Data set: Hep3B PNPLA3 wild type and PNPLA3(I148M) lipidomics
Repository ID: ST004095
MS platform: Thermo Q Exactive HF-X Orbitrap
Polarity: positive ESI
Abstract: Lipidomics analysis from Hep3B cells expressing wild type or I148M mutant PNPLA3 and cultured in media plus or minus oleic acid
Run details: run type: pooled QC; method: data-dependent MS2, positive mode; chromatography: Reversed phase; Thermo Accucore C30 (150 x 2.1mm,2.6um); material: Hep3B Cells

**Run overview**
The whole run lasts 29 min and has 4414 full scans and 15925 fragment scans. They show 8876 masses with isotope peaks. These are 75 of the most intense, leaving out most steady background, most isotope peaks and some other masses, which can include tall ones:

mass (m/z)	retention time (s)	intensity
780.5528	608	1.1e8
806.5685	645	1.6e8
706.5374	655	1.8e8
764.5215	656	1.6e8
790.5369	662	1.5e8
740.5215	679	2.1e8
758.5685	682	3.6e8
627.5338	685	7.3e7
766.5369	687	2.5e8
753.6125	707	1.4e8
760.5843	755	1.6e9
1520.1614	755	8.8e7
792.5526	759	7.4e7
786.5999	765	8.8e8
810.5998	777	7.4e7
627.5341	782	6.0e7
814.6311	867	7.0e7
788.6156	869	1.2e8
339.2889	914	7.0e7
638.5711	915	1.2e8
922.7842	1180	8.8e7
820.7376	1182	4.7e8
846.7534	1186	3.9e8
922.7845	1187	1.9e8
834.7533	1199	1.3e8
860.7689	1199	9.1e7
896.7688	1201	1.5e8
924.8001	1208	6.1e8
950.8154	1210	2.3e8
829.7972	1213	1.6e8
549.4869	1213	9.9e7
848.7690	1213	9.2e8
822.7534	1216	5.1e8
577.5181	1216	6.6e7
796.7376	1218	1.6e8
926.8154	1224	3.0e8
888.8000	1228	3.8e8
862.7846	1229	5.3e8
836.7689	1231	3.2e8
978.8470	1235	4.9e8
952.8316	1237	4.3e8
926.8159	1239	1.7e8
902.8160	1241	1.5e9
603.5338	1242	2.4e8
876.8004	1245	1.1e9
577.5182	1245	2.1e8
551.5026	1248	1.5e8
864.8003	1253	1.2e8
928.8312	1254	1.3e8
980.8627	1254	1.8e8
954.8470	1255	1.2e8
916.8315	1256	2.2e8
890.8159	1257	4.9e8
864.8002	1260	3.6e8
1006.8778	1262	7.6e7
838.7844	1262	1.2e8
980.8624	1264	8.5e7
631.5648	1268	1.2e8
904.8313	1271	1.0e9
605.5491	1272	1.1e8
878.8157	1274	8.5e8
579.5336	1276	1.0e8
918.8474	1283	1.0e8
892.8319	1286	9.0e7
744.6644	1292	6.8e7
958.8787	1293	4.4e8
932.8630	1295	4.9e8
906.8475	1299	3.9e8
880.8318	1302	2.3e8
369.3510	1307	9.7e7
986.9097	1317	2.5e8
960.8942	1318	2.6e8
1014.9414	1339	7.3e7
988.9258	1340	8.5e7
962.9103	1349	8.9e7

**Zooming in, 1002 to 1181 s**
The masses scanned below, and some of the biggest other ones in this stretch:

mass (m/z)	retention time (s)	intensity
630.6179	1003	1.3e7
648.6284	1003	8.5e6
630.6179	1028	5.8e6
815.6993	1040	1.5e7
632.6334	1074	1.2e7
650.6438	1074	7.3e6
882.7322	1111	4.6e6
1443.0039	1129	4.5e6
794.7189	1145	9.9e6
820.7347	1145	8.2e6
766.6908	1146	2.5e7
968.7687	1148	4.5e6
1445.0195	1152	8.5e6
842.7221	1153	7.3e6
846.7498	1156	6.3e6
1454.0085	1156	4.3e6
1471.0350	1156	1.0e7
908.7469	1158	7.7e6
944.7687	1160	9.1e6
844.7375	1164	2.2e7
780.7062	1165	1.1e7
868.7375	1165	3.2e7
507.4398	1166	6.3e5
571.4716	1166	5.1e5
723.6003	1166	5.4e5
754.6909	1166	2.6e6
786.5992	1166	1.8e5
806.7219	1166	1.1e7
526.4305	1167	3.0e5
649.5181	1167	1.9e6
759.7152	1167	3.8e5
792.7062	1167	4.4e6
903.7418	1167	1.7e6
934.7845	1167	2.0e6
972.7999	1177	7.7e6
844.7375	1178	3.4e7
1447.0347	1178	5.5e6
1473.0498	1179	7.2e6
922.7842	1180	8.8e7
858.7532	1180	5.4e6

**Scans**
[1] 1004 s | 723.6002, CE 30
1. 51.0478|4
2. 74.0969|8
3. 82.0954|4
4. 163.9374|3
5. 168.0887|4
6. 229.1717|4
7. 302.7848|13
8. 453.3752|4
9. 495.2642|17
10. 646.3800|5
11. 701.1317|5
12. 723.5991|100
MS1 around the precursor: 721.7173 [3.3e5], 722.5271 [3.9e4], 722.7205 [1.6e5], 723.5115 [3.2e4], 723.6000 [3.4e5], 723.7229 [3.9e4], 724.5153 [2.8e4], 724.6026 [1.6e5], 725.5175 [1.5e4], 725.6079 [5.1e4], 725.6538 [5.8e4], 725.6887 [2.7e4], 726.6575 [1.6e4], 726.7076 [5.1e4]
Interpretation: Formula: undetermined. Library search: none.

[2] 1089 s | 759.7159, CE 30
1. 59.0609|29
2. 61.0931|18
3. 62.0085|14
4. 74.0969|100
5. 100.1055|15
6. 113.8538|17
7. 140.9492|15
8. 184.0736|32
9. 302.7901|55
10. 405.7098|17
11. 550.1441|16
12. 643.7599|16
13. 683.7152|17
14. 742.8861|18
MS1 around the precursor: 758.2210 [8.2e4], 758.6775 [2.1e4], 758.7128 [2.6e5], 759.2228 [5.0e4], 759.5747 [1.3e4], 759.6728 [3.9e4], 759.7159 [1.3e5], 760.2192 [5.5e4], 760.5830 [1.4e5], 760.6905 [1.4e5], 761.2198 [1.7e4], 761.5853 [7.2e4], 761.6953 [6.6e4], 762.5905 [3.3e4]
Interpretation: Formula: undetermined. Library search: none.

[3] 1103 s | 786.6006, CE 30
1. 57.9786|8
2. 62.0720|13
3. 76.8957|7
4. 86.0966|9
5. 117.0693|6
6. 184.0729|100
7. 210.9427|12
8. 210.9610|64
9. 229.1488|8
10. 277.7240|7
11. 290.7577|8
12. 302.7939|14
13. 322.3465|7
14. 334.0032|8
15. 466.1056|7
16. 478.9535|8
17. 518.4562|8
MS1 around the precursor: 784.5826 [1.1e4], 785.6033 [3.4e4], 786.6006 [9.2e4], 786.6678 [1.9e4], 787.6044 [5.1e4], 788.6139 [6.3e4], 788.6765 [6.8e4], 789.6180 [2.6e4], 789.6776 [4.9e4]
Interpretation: Assigned ions: 184.0729 C5H15NO4P+, 86.0966 C5H12N+. phosphatidylcholine; PC 36:2; C44H84NO8P; [M+H]+. Sum composition; the individual chains are not resolved.

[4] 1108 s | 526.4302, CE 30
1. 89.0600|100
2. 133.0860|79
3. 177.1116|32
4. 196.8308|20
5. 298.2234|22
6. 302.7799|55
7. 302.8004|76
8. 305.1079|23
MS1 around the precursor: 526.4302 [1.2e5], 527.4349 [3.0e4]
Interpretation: Ion formula probably C27H60NO8+. (p = 0.52)

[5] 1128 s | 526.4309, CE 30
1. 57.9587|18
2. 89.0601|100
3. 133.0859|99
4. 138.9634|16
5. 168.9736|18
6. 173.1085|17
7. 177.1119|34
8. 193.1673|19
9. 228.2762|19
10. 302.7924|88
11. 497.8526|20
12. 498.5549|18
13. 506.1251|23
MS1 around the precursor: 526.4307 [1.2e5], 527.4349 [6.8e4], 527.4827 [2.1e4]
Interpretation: Ion formula probably C27H60NO8+. The call may need more than this one scan. Much of the strong signal is not assigned to this ion.

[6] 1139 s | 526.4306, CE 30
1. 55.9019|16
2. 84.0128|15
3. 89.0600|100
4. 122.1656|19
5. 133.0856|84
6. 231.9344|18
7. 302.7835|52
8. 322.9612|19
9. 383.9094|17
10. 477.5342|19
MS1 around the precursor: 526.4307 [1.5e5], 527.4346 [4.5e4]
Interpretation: Ion formula probably C27H60NO8+. (p = 0.55)

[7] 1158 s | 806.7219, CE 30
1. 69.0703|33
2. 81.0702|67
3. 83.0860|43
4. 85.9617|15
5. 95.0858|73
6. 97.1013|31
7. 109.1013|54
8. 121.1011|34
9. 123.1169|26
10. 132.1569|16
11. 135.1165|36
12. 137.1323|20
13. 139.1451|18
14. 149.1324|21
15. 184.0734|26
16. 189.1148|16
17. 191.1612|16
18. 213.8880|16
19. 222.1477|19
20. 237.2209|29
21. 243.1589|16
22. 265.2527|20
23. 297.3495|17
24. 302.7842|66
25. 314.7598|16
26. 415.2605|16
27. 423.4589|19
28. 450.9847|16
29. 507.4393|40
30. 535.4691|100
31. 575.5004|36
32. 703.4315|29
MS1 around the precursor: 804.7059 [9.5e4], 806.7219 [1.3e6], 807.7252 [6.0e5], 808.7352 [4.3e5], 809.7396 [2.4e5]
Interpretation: Fragment formulas: 95.0858 C7H11+, 81.0702 C6H9+. Composition C50H96NO6+; not identified further. (p = 0.95) Likely class: Glycerolipids.

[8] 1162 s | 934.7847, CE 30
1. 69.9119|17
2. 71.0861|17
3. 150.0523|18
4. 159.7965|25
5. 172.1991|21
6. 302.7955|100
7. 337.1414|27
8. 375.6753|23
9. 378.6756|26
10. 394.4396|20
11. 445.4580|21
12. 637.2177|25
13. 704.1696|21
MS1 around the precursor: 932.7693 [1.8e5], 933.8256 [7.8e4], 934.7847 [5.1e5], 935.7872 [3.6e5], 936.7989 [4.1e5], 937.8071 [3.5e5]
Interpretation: Ion formula probably C60H104NO6+. Much of the strong signal is not assigned to this ion.

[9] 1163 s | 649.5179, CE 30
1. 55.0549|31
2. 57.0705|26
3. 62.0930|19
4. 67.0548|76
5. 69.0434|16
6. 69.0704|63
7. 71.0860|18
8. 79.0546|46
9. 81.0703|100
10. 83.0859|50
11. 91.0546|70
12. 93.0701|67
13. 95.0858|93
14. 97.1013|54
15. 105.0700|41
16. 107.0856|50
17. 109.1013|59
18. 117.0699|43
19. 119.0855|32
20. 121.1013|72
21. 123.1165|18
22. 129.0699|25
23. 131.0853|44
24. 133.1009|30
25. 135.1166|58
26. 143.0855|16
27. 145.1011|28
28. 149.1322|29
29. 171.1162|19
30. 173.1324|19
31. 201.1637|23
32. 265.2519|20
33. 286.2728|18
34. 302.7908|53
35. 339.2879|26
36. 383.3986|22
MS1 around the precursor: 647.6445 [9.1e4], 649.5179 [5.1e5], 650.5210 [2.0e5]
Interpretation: Likely formula C43H70O5 ([M+H-H2O]+, ion C43H69O4+). (p = 0.86) Likely class: Glycerolipids.

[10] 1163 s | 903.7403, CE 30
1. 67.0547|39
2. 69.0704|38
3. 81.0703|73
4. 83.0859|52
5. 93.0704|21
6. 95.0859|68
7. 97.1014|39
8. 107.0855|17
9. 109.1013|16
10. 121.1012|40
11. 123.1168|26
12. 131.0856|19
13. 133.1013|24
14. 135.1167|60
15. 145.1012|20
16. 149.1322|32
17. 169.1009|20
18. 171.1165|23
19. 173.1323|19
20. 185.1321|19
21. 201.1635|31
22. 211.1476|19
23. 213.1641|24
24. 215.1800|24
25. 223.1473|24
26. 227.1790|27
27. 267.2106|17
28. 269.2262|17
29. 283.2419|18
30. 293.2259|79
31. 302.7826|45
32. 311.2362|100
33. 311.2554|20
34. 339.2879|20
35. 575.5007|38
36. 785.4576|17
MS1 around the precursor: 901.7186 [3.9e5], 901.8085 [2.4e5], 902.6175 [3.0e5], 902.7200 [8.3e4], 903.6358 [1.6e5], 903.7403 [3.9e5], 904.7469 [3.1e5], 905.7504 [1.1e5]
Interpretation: Assigned ions: 95.0859 C7H11+, 81.0703 C6H9+. Ion formula probably C59H99O6+. (p = 0.56)

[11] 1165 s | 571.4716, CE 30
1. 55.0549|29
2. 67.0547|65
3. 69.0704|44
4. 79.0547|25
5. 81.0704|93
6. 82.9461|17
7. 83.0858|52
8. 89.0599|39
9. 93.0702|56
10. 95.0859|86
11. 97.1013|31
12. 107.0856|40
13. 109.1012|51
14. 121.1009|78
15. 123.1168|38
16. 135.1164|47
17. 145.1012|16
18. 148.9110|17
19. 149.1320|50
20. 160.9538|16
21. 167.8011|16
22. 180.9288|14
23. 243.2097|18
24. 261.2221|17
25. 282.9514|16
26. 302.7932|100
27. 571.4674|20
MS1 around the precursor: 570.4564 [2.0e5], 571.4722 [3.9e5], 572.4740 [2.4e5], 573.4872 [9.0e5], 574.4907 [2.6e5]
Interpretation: Fragment formulas: 121.1009 C9H13+, 95.0859 C7H11+, 81.0704 C6H9+, 67.0547 C5H7+. Composition C37H63O4+; not identified further. (p = 0.97)

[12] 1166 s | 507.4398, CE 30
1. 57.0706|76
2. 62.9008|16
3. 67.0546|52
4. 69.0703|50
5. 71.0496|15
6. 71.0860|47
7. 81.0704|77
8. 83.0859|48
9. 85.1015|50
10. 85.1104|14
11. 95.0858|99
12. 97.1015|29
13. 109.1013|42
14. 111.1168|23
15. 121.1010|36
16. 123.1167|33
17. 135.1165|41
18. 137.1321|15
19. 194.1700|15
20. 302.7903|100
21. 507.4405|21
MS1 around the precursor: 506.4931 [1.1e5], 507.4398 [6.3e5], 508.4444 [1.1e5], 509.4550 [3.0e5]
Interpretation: Composition C32H59O4+; not identified further. Possibly formed in the source. (p = 0.93)

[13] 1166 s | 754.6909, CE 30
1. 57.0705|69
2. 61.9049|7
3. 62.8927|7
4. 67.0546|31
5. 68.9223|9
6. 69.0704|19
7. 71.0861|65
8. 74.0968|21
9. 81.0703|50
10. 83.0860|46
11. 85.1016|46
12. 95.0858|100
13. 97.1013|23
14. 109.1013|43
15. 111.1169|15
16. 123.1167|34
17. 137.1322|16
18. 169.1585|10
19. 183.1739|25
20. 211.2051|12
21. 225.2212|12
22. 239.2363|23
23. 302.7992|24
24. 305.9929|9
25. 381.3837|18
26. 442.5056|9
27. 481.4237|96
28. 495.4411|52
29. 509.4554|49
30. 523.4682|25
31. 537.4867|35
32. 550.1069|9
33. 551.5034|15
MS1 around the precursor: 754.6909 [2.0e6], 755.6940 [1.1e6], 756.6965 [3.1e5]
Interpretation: Peaks explained: 95.0858 C7H11+, 57.0705 C4H9+. Composition C46H92NO6+; not identified further. (p = 0.99) Likely class: Glycerolipids.

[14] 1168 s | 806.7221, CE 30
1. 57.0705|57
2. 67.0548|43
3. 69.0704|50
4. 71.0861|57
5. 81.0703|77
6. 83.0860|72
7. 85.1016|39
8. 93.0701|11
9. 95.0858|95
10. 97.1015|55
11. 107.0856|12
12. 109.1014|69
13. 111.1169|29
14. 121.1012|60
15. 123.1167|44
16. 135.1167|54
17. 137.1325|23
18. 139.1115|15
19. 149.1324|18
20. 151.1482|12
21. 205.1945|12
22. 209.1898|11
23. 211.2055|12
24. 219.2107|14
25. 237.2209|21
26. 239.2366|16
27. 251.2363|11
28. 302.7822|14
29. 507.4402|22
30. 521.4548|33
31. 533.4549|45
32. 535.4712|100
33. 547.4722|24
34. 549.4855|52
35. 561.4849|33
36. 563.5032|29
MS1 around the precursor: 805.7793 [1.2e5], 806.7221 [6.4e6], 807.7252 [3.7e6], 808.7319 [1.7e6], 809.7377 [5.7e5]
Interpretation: Fragment formulas: 95.0858 C7H11+, 81.0703 C6H9+. Level 3: TG 47:2 | C50H92O6 | [M+NH4]+. Only the total of carbons and double bonds is known.

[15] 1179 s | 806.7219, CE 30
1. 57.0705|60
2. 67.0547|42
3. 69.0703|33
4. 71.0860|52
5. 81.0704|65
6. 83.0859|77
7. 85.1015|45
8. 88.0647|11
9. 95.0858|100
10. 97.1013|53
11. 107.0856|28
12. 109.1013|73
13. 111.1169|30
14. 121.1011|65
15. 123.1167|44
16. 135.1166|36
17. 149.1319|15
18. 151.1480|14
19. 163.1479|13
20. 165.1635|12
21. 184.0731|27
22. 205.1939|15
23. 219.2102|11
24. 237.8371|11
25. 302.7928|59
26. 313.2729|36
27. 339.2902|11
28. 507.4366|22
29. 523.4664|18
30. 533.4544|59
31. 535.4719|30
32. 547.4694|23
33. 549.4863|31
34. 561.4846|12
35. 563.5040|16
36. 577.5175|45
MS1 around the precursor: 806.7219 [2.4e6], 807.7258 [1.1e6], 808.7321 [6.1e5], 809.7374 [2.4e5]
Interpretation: Fragment formulas: 109.1013 C8H13+, 95.0858 C7H11+, 83.0859 C6H11+, 81.0704 C6H9+. Ion formula probably C50H96NO6+.

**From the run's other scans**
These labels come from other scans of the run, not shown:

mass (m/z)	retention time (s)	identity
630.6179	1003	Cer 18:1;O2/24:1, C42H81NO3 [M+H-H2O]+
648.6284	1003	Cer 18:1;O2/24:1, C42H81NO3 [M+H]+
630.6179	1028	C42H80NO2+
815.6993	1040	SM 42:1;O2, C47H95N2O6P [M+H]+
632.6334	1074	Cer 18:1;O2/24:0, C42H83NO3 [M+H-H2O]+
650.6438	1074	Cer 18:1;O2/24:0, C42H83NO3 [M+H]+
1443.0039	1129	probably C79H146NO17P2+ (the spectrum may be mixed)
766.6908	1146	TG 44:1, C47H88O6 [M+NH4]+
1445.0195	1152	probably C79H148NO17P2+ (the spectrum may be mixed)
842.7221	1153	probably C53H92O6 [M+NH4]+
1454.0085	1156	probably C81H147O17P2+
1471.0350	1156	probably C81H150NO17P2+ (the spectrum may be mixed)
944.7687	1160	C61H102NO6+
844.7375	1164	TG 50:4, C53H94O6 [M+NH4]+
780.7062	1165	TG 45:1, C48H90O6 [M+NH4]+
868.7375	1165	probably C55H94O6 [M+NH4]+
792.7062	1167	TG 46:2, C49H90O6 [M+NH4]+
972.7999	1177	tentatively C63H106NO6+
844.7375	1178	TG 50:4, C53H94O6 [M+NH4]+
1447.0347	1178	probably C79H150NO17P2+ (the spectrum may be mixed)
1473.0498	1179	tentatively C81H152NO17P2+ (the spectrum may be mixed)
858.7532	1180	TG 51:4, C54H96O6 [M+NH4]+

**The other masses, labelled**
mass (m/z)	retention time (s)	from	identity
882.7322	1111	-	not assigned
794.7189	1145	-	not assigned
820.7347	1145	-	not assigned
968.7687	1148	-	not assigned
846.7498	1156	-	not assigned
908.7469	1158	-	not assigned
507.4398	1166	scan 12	probably C32H59O4+
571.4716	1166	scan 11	C37H63O4+
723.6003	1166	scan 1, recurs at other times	not assigned (perhaps background, or a peak's tail)
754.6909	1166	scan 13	C46H92NO6+
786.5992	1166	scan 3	PC 36:2, C44H84NO8P [M+H]+
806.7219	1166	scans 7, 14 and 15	TG 47:2, C50H92O6 [M+NH4]+
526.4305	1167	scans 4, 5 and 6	tentatively C27H60NO8+
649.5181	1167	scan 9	probably C43H70O5 [M+H-H2O]+
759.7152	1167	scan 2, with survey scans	probably an isotope peak of 758.7118
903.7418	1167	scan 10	tentatively C59H99O6+
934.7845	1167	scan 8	tentatively C60H104NO6+ (the spectrum may be mixed)
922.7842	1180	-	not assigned